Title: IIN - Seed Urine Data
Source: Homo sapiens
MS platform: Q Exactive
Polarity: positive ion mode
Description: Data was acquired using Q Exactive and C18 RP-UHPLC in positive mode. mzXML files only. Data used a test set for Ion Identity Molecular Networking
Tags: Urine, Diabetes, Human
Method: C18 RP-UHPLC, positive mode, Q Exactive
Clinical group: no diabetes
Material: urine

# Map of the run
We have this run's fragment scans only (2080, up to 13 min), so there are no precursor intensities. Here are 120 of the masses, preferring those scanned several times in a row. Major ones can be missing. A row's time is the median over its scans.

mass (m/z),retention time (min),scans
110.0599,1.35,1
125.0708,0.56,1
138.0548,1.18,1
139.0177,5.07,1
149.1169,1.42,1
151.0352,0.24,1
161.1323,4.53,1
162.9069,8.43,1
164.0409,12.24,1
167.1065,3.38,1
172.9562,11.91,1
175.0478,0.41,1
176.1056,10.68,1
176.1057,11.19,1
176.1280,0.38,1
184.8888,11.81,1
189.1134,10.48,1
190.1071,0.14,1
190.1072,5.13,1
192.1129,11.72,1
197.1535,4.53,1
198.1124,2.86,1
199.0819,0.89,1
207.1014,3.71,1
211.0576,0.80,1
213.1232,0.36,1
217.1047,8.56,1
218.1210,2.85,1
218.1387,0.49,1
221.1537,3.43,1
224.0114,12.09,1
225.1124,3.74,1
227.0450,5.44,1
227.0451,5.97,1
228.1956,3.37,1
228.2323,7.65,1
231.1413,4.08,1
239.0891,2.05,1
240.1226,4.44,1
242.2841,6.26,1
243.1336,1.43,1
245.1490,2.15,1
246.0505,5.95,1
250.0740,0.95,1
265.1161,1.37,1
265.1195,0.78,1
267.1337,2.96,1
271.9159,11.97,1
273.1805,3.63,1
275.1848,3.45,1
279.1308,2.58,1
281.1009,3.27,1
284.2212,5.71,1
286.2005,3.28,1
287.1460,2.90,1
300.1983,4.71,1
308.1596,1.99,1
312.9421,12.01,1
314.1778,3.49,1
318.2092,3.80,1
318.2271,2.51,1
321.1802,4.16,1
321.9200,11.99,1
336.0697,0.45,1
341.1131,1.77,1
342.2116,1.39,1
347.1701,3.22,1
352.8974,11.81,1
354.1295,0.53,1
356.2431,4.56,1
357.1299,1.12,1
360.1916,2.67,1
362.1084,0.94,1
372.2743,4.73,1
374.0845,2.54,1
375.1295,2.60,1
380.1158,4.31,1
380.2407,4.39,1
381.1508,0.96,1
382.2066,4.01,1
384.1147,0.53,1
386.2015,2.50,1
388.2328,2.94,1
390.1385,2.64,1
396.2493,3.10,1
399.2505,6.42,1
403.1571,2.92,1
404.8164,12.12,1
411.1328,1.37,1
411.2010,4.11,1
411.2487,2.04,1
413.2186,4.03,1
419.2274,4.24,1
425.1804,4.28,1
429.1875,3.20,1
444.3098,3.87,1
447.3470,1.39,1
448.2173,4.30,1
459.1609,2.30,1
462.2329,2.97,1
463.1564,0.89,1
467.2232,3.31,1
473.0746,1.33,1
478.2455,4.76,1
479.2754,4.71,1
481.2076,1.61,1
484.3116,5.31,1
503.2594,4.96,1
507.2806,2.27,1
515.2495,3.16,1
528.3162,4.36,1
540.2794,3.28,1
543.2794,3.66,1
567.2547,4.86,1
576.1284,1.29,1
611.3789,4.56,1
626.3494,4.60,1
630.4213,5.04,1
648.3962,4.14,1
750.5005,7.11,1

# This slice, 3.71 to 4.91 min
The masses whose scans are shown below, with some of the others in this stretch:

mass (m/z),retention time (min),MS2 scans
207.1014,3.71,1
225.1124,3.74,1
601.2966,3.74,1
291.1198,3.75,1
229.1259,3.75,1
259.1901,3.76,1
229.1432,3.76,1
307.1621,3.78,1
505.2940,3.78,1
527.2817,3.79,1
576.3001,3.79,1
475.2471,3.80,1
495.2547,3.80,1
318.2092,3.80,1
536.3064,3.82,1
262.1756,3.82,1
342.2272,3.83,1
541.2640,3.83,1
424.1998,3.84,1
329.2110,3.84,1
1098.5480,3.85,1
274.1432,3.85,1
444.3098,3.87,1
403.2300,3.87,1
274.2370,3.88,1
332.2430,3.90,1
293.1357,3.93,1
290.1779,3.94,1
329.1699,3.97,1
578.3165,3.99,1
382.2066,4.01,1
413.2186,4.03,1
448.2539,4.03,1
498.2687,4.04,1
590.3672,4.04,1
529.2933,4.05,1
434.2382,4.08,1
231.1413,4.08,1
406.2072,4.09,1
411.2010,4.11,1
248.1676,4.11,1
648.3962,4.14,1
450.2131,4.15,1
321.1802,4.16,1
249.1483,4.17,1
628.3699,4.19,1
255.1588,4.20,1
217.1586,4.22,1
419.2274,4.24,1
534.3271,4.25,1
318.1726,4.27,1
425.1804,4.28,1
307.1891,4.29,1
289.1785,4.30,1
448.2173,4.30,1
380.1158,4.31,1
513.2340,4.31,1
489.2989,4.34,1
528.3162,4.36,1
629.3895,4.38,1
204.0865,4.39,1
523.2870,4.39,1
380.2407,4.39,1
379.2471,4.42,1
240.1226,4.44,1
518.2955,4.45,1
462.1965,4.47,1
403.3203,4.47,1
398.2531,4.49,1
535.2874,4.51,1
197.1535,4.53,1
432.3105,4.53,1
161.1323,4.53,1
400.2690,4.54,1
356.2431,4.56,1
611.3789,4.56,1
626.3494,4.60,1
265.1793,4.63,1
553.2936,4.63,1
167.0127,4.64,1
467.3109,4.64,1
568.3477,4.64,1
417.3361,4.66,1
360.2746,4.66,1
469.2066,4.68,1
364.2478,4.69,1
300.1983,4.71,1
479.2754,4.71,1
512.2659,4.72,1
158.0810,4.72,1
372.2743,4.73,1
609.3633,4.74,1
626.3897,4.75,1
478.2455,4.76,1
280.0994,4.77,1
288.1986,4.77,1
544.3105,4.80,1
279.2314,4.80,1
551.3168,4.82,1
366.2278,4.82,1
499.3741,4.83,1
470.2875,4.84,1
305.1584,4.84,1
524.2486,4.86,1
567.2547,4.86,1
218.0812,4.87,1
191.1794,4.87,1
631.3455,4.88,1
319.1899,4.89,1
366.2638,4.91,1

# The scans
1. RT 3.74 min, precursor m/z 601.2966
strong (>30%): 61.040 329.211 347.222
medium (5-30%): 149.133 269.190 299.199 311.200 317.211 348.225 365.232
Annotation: Tentative formulas, best first: C28H45N2O12+ 0.17. Fragments with one fitting formula: 149.133 C11H17+.

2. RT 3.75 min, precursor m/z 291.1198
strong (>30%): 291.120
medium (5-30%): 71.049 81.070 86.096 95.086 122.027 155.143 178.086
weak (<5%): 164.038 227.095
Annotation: Fragments with one fitting formula: 155.143 C10H19O+, 95.086 C7H11+, 86.096 C5H12N+, 81.070 C6H9+, 71.049 C4H7O+. Often a marker: 86.096 (leucine or isoleucine immonium); isomers are possible.

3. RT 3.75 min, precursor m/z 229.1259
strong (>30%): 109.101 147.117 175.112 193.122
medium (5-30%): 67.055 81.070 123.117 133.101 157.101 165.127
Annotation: Fragments with one fitting formula: 165.127 C11H17O+, 123.117 C9H15+, 109.101 C8H13+, 81.070 C6H9+, 67.055 C5H7+.

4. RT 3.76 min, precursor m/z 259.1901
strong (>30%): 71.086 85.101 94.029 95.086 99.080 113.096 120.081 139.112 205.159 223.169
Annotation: Mass differences fit 2 H2O to 223.169, 3 H2O to 205.159. Fragments with one fitting formula: 139.112 C9H15O+, 120.081 C8H10N+, 113.096 C7H13O+, 99.080 C6H11O+, 95.086 C7H11+, 85.101 C6H13+, 71.086 C5H11+. Often a marker: 120.081 (phenylalanine immonium); isomers are possible.

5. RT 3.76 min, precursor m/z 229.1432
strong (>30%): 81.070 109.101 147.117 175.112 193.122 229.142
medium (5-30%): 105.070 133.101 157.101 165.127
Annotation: Mass differences fit 2 H2O to 193.122, 3 H2O to 175.112, CH2O2 + H2O to 165.127. Fragments with one fitting formula: 165.127 C11H17O+, 109.101 C8H13+, 81.070 C6H9+.

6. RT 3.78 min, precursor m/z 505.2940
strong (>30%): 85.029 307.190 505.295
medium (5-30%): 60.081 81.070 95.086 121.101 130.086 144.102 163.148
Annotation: Tentative formulas, best first: C24H45N2O7S+ 0.22. Fragments with one fitting formula: 163.148 C12H19+, 144.102 C7H14NO2+, 130.086 C6H12NO2+, 121.101 C9H13+, 95.086 C7H11+, 85.029 C4H5O2+, 81.070 C6H9+, 60.081 C3H10N+. Often a marker: 85.029 (the acylcarnitine marker); isomers are possible.

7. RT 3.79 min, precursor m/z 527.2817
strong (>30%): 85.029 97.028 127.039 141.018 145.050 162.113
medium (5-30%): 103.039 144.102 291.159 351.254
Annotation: Best ion formula, uncertain: C27H43O10+. This scan alone may not settle the call. Confidence 0.60.
Peak assignments: 351.254: C21H35O4+; 291.159: C17H23O4+; 145.050: C6H9O4+; 141.018: C6H5O4+; 127.039: C6H7O3+; 103.039: C4H7O3+; 97.028: C5H5O2+; 85.029: C4H5O2+

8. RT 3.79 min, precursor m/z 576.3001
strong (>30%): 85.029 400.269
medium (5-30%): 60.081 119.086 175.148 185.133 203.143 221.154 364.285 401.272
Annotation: C27H46NO12+; most likely C27H45NO12 as [M+H]+. No structure assigned. Confidence 0.86.
Peak assignments: 400.269: C21H38NO6+; 364.285: C22H38NO3+; 221.154: C14H21O2+; 203.143: C14H19O+; 185.133: C14H17+; 175.148: C13H19+; 119.086: C9H11+; 85.029: C4H5O2+; 60.081: C3H10N+

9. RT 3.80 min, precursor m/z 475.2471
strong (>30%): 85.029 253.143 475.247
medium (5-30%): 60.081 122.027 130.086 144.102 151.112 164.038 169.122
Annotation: C22H39N2O7S+; most likely C22H38N2O7S as [M+H]+. No structure assigned. Confidence 0.79.
Peak assignments: 475.247: precursor; 253.143: C14H21O4+; 169.122: C10H17O2+; 164.038: C5H10NO3S+; 151.112: C10H15O+; 144.102: C7H14NO2+; 130.086: C6H12NO2+; 122.027: C3H8NO2S+; 85.029: C4H5O2+; 60.081: C3H10N+
Structure candidates for C22H38N2O7S [M+H]+, most likely first: CCCCCC=CC(CC(=O)OC(CC(=O)[O-])C[N+](C)(C)C)SCC(NC(C)=O)C(=O)O (in silico): 0.15; something else: 0.85

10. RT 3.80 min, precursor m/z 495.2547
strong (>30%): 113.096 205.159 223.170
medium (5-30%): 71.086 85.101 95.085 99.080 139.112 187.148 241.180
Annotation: Tentative formulas, best first: C21H39N2O11+ 0.52. If C21H39N2O11+: peaks explained: 241.180 C14H25O3+, 223.170 C14H23O2+, 205.159 C14H21O+, 187.148 C14H19+, 139.112 C9H15O+, 113.096 C7H13O+, 99.080 C6H11O+, 95.085 C7H11+, 85.101 C6H13+, 71.086 C5H11+.

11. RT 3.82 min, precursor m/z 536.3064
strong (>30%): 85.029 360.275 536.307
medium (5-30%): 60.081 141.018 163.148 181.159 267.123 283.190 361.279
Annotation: C25H46NO11+; most likely C25H45NO11 as [M+H]+. No structure assigned. Confidence 0.77.
Peak assignments: 536.307: precursor; 360.275: C19H38NO5+; 283.190: C16H27O4+; 267.123: C14H19O5+; 181.159: C12H21O+; 163.148: C12H19+; 141.018: C6H5O4+; 85.029: C4H5O2+; 60.081: C3H10N+

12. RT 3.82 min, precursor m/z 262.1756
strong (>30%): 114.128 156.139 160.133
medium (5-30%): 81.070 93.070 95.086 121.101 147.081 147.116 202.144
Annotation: Tentative formulas, best first: C11H24N3O4+ 0.39. Fragments with one fitting formula: 160.133 C8H18NO2+, 156.139 C9H18NO+, 114.128 C7H16N+, 95.086 C7H11+, 81.070 C6H9+.

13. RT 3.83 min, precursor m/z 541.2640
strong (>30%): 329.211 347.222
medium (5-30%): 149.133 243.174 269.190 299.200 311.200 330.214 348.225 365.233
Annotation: [M+H]+ of C27H40O11; a weak lead is CC12CCC(OC3OC(C(=O)O)C(O)C(O)C3O)CC1CCC1C2C(=O)CC2(C)C1CCC2(O)C(=O)CO or something close to it. Confidence 0.52.
Peak assignments: 365.233: C21H33O5+; 347.222: C21H31O4+; 329.211: C21H29O3+; 311.200: C21H27O2+; 299.200: C20H27O2+; 269.190: C19H25O+; 243.174: C17H23O+; 149.133: C11H17+
Structure candidates for C27H40O11 [M+H]+, most likely first: CC12CCC(OC3OC(C(=O)O)C(O)C(O)C3O)CC1CCC1C2C(=O)CC2(C)C1CCC2(O)C(=O)CO: 0.33; CC12CCC(O)CC1CCC1C2C(=O)CC2(C)C1CCC2(O)C(=O)COC1OC(C(=O)O)C(O)C(O)C1O: 0.23; something else: 0.44

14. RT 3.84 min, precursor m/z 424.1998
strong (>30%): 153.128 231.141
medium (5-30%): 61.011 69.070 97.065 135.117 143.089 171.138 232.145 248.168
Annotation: Tentative formulas, best first: C18H34NO8S+ 0.71. If right, neutral C18H30O8S, [M+NH4]+. If C18H34NO8S+: peaks explained: 248.168 C12H26NO2S+, 231.141 C12H23O2S+, 171.138 C10H19O2+, 153.128 C10H17O+, 143.089 C8H15S+, 135.117 C10H15+, 97.065 C6H9O+, 69.070 C5H9+, 61.011 C2H5S+. Mass differences fit C6H8O6 to 248.168.

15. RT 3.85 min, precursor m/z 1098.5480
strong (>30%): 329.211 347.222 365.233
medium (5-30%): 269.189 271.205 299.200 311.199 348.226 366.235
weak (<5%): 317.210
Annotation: Comes out with scan 13, and together they fit one molecule, C27H40O11, as [M+H]+ there and [2M+NH4]+ here. That would make the ion C54H84NO22+.
Peak assignments: 365.233: C21H33O5+; 347.222: C21H31O4+; 329.211: C21H29O3+; 317.210: C20H29O3+; 311.199: C21H27O2+; 299.200: C20H27O2+; 271.205: C19H27O+; 269.189: C19H25O+

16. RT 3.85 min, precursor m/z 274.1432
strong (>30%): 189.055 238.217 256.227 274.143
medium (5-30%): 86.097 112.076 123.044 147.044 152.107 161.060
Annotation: [M+H]+ of C16H19NO3; a weak lead is O=C(C=CC=Cc1ccc(O)c(O)c1)N1CCCCC1 or something close to it. Confidence 0.51.
Peak assignments: 274.143: precursor; 189.055: C11H9O3+; 161.060: C10H9O2+; 152.107: C9H14NO+; 147.044: C9H7O2+; 123.044: C7H7O2+; 112.076: C6H10NO+; 86.097: C5H12N+
Structure candidates for C16H19NO3 [M+H]+, most likely first: O=C(C=CC=Cc1ccc(O)c(O)c1)N1CCCCC1: 0.41; something else: 0.59

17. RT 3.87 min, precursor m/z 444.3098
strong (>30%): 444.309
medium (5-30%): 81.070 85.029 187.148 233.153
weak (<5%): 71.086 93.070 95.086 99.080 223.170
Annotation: Tentative formulas, best first: C27H42NO4+ 0.84. If C27H42NO4+: fragments: 233.153 C15H21O2+, 223.170 C14H23O2+, 187.148 C14H19+, 99.080 C6H11O+, 95.086 C7H11+, 93.070 C7H9+, 85.029 C4H5O2+, 81.070 C6H9+, 71.086 C5H11+.

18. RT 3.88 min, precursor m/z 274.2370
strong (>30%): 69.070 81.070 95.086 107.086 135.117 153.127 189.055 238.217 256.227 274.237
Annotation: Mass differences fit H2O to 256.227, 2 H2O to 238.217. Fragments with one fitting formula: 69.070 C5H9+.

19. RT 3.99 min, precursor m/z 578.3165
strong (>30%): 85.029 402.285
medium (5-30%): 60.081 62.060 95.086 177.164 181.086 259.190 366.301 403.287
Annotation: C27H48NO12+; most likely C27H47NO12 as [M+H]+. No structure assigned. Confidence 0.88.
Peak assignments: 402.285: C21H40NO6+; 366.301: C22H40NO3+; 259.190: C14H27O4+; 181.086: C10H13O3+; 177.164: C13H21+; 95.086: C7H11+; 85.029: C4H5O2+; 62.060: C2H8NO+; 60.081: C3H10N+

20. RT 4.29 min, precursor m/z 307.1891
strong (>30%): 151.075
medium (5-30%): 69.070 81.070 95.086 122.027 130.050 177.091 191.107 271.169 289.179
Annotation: Tentatively 5'-Carboxy-gamma-chromanol, Cc1c(O)cc2c(c1C)OC(C)(CCCC(C)C(=O)O)CC2 (C18H26O4, [M+H]+). Confidence 0.60.
Peak assignments: 289.179: C18H25O3+; 271.169: C18H23O2+; 191.107: C12H15O2+; 177.091: C11H13O2+; 151.075: C9H11O2+; 95.086: C7H11+; 81.070: C6H9+; 69.070: C5H9+
Structure candidates for C18H26O4 [M+H]+, most likely first: 5'-Carboxy-gamma-chromanol, Cc1c(O)cc2c(c1C)OC(C)(CCCC(C)C(=O)O)CC2: 0.60; something else: 0.40

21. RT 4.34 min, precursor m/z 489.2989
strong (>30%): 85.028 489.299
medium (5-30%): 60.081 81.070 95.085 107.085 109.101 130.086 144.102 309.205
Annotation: Tentative formulas, best first: C24H45N2O6S+ 0.36. Fragments with one fitting formula: 144.102 C7H14NO2+, 130.086 C6H12NO2+, 109.101 C8H13+, 107.085 C8H11+, 95.085 C7H11+, 85.028 C4H5O2+, 81.070 C6H9+, 60.081 C3H10N+. Often a marker: 85.028 (the acylcarnitine marker); isomers are possible.

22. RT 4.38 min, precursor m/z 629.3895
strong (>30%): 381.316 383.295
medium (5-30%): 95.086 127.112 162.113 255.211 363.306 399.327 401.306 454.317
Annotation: Best ion formula, uncertain: C33H57O11+. This scan alone may not settle the call. Much of the strong signal is not assigned to this ion.

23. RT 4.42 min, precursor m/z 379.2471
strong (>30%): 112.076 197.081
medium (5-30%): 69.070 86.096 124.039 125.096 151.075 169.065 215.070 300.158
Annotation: Fragments with one fitting formula: 125.096 C8H13O+, 124.039 C6H6NO2+, 112.076 C6H10NO+, 86.096 C5H12N+, 69.070 C5H9+.

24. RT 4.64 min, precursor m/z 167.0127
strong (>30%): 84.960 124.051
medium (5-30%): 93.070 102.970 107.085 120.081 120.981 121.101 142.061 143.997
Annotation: Reads as inorganic or metal-containing ion. This scan alone may not settle the call. Confidence 0.78.

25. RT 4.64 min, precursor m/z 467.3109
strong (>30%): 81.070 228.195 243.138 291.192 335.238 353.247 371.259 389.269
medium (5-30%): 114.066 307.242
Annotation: Tentative formulas, best first: C25H43N2O6+ 0.60. If C25H43N2O6+: peaks explained: 389.269 C24H37O4+, 371.259 C24H35O3+, 353.247 C24H33O2+, 335.238 C24H31O+, 307.242 C23H31+, 291.192 C13H27N2O5+, 243.138 C16H19O2+, 228.195 C13H26NO2+, 81.070 C6H9+.

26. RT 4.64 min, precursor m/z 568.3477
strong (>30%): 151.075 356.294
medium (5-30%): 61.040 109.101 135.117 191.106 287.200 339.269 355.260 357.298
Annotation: C30H50NO9+; most likely C30H49NO9 as [M+H]+. No structure assigned. Confidence 0.86.
Peak assignments: 356.294: C24H38NO+; 339.269: C24H35O+; 287.200: C19H27O2+; 191.106: C12H15O2+; 151.075: C9H11O2+; 135.117: C10H15+; 109.101: C8H13+
Structure candidates for C30H49NO9 [M+H]+, most likely first: CC(CCC(N)=O)C1CCC2C3CCC4CC(OC5OC(C(=O)O)C(O)C(O)C5O)CCC4(C)C3CC(O)C12C (in silico): 0.16; something else: 0.84

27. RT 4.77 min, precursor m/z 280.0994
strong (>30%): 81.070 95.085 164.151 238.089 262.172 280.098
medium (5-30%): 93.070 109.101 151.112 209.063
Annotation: Mass differences fit C2H2O to 238.089. Fragments with one fitting formula: 151.112 C10H15O+, 109.101 C8H13+, 95.085 C7H11+, 93.070 C7H9+, 81.070 C6H9+.

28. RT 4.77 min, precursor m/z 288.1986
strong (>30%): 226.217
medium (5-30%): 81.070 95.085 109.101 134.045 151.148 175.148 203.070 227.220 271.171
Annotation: Best ion formula, uncertain: C15H30NO2S+. Confidence 0.63.
Peak assignments: 226.217: C14H28NO+; 175.148: C13H19+; 151.148: C11H19+; 109.101: C8H13+; 95.085: C7H11+; 81.070: C6H9+

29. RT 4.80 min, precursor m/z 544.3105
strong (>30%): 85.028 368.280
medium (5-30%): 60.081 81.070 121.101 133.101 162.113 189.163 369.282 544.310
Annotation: C27H46NO10+; most likely C27H45NO10 as [M+H]+. No structure assigned. Confidence 0.83.
Peak assignments: 544.310: precursor; 368.280: C21H38NO4+; 189.163: C14H21+; 162.113: C7H16NO3+; 133.101: C10H13+; 121.101: C9H13+; 85.028: C4H5O2+; 81.070: C6H9+; 60.081: C3H10N+

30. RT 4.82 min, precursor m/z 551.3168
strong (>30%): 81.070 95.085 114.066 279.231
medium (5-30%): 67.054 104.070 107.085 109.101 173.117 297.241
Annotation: Tentative formulas, best first: C25H47N2O11+ 0.54. If C25H47N2O11+: assigned product ions: 297.241 C18H33O3+, 279.231 C18H31O2+, 173.117 C9H17O3+, 109.101 C8H13+, 107.085 C8H11+, 104.070 C4H10NO2+, 95.085 C7H11+, 81.070 C6H9+, 67.054 C5H7+.

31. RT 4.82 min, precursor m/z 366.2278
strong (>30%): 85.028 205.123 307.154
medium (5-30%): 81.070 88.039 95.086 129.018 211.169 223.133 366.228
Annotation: C20H32NO5+; most likely C20H31NO5 as [M+H]+. No structure assigned. Confidence 0.72.
Peak assignments: 366.228: precursor; 307.154: C17H23O5+; 223.133: C13H19O3+; 211.169: C13H23O2+; 205.123: C13H17O2+; 129.018: C5H5O4+; 95.086: C7H11+; 88.039: C3H6NO2+; 85.028: C4H5O2+; 81.070: C6H9+

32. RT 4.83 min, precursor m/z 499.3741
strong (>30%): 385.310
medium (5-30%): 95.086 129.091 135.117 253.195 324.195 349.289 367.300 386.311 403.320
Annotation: Fragments with one fitting formula: 135.117 C10H15+, 129.091 C7H13O2+, 95.086 C7H11+.

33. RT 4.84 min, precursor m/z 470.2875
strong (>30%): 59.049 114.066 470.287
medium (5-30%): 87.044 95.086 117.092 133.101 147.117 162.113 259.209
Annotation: C26H41NNaO5+; most likely C26H41NO5 as [M+Na]+. No structure assigned. This ion alone may not settle the call. Confidence 0.89.
Peak assignments: 470.287: precursor; 162.113: C7H16NO3+; 147.117: C11H15+; 133.101: C10H13+; 117.092: C6H13O2+; 95.086: C7H11+; 87.044: C4H7O2+; 59.049: C3H7O+

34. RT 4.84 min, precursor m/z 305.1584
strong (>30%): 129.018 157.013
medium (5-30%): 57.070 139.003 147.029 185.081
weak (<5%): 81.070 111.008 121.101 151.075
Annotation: [M+H]+ of C14H24O7; a weak lead is 5-butoxy-3-butoxycarbonyl-3-hydroxy-5-oxopentanoic acid, CCCCOC(=O)CC(O)(CC(=O)O)C(=O)OCCCC or something close to it. Confidence 0.52.
Peak assignments: 185.081: C9H13O4+; 157.013: C6H5O5+; 147.029: C5H7O5+; 129.018: C5H5O4+; 57.070: C4H9+
Structure candidates for C14H24O7 [M+H]+, most likely first: 5-butoxy-3-butoxycarbonyl-3-hydroxy-5-oxopentanoic acid, CCCCOC(=O)CC(O)(CC(=O)O)C(=O)OCCCC: 0.36; 1,3-Dibutyl citrate, CCCCOC(=O)CC(O)(CC(=O)OCCCC)C(=O)O: 0.22; CCCCOC(=O)CC(O)(CC(=O)OCC)C(=O)OCC: 0.03; something else: 0.39

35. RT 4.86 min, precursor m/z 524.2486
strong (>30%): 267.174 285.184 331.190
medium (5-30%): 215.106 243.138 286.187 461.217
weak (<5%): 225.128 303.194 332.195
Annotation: C26H38NO10+; most likely C26H34O10 as [M+NH4]+. No structure assigned. Confidence 0.89. Likely class: Prenol lipids.
Peak assignments: 461.217: C25H33O8+; 331.190: C20H27O4+; 303.194: C19H27O3+; 285.184: C19H25O2+; 267.174: C19H23O+; 243.138: C16H19O2+; 225.128: C16H17O+; 215.106: C14H15O2+

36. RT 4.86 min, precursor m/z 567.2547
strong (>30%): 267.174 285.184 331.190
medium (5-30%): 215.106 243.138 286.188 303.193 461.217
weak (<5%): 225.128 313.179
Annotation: Tentative formulas, best first: C27H39N2O11+ 0.11.

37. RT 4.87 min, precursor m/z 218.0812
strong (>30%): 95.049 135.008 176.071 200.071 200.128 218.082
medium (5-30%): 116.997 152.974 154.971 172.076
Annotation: Best ion formula, uncertain: C12H12NO3+. This spectrum alone may not be enough to confirm it. Confidence 0.82.
Peak assignments: 218.082: precursor; 200.071: C12H10NO2+; 176.071: C10H10NO2+; 172.076: C11H10NO+; 95.049: C6H7O+

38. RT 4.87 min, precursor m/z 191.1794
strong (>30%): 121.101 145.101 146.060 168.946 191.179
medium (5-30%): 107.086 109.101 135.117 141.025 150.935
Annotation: Best ion formula, uncertain: C14H23+. Much of the strong signal is not assigned to this ion.

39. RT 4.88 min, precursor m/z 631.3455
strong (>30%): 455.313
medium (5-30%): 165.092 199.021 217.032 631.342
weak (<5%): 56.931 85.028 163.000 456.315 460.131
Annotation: C33H52NaO10+; most likely C33H52O10 as [M+Na]+. No structure assigned. Confidence 0.85.
Peak assignments: 631.342: precursor; 455.313: C27H44NaO4+; 217.032: C6H10NaO7+; 199.021: C6H8NaO6+; 165.092: C10H13O2+

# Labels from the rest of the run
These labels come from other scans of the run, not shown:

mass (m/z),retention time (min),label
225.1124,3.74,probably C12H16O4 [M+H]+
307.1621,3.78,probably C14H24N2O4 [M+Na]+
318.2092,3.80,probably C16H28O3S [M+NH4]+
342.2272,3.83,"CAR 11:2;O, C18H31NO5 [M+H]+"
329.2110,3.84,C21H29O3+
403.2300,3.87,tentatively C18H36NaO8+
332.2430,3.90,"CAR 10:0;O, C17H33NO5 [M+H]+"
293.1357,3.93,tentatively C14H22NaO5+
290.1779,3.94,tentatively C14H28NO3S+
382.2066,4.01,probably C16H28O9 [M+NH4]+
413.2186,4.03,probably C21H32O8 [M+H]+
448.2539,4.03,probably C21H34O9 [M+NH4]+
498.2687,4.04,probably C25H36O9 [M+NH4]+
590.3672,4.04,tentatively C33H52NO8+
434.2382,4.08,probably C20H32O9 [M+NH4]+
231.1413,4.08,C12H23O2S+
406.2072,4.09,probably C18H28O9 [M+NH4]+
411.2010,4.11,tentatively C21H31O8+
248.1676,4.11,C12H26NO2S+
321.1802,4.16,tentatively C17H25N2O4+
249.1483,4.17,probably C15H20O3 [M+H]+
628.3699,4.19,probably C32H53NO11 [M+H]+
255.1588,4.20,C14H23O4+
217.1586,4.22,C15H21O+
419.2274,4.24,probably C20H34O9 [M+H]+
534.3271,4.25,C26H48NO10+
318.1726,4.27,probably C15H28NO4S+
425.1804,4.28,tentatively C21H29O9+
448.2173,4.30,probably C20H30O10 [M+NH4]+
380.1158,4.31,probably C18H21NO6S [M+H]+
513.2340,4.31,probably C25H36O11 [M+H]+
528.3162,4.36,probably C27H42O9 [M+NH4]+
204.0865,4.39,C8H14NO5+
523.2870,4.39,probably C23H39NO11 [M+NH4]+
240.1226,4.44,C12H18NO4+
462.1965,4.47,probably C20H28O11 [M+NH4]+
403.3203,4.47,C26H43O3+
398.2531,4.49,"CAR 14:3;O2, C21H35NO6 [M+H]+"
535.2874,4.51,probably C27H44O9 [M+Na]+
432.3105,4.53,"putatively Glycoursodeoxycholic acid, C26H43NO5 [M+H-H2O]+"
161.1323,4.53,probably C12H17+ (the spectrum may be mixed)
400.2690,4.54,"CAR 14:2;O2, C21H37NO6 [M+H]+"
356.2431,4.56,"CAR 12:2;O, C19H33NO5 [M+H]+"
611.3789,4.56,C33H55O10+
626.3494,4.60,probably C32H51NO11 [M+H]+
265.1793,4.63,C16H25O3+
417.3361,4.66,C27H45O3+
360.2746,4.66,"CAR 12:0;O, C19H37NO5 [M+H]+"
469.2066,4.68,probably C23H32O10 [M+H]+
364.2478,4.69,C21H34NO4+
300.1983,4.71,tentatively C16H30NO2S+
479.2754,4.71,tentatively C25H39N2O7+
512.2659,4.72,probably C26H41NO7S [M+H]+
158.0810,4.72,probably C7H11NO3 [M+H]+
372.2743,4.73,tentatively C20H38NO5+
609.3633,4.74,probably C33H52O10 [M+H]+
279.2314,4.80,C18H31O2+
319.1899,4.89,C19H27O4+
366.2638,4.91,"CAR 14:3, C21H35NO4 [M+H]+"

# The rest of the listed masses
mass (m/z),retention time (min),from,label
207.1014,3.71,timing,probably [M+H-H2O]+ of the molecule that gives 225.1124 (C12H16O4)
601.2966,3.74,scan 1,no label
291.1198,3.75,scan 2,no label
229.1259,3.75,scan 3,no label
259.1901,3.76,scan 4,no label
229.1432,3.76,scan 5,no label
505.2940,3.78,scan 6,no label
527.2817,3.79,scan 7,tentatively C27H43O10+
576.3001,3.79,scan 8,probably C27H45NO12 [M+H]+
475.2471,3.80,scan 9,probably C22H38N2O7S [M+H]+
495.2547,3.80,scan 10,no label
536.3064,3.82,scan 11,probably C25H45NO11 [M+H]+
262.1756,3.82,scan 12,no label
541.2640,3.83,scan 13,"tentatively CC12CCC(OC3OC(C(=O)O)C(O)C(O)C3O)CC1CCC1C2C(=O)CC2(C)C1CCC2(O)C(=O)CO or an isomer, C27H40O11 [M+H]+"
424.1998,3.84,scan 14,no label
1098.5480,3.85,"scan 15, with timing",probably [2M+NH4]+ of the molecule that gives 541.2640 (C27H40O11)
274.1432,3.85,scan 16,"tentatively O=C(C=CC=Cc1ccc(O)c(O)c1)N1CCCCC1 or an isomer, C16H19NO3 [M+H]+"
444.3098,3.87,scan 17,no label
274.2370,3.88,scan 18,no label
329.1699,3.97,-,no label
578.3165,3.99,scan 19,probably C27H47NO12 [M+H]+
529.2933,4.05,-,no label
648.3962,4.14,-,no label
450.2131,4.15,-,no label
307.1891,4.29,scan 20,"tentatively 5'-Carboxy-gamma-chromanol, C18H26O4 [M+H]+"
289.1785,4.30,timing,probably [M+H-H2O]+ of the molecule that gives 307.1891 (tentatively 5'-Carboxy-gamma-chromanol)
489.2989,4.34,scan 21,no label
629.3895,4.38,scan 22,tentatively C33H57O11+ (the spectrum may be mixed)
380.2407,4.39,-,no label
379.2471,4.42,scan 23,no label
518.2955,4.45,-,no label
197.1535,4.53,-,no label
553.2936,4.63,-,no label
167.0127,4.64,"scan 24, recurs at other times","probably an inorganic or metal-containing ion (perhaps background, or a peak's tail)"
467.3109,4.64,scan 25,no label
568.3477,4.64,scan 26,probably C30H49NO9 [M+H]+
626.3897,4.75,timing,probably [M+NH4]+ of the molecule that gives 609.3633 (C33H52O10)
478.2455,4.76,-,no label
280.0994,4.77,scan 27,no label
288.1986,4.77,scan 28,tentatively C15H30NO2S+
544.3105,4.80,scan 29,probably C27H45NO10 [M+H]+
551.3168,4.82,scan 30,no label
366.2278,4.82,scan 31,probably C20H31NO5 [M+H]+
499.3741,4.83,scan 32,no label
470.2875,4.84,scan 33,probably C26H41NO5 [M+Na]+
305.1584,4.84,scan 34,"tentatively 5-butoxy-3-butoxycarbonyl-3-hydroxy-5-oxopentanoic acid or an isomer, C14H24O7 [M+H]+"
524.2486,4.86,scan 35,probably C26H34O10 [M+NH4]+
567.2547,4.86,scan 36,no label
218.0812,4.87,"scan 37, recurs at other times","tentatively C12H12NO3+ (perhaps background, or a peak's tail)"
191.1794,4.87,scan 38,tentatively C14H23+ (the spectrum may be mixed)
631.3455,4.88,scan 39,probably C33H52O10 [M+Na]+

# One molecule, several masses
- At 3.74 min, 2 masses probably come from one molecule, C12H16O4: 225.1124 [M+H]+ and 207.1014 [M+H-H2O]+.
- At 3.83 min, 2 masses probably come from one molecule, tentatively CC12CCC(OC3OC(C(=O)O)C(O)C(O)C3O)CC1CCC1C2C(=O)CC2(C)C1CCC2(O)C(=O)CO or an isomer (C27H40O11): 541.2640 [M+H]+ and 1098.5480 [2M+NH4]+.
- At 4.29 min, 2 masses probably come from one molecule, tentatively 5'-Carboxy-gamma-chromanol (C18H26O4): 307.1891 [M+H]+ and 289.1785 [M+H-H2O]+.
- At 4.74 min, 2 masses probably come from one molecule, C33H52O10: 609.3633 [M+H]+ and 626.3897 [M+NH4]+.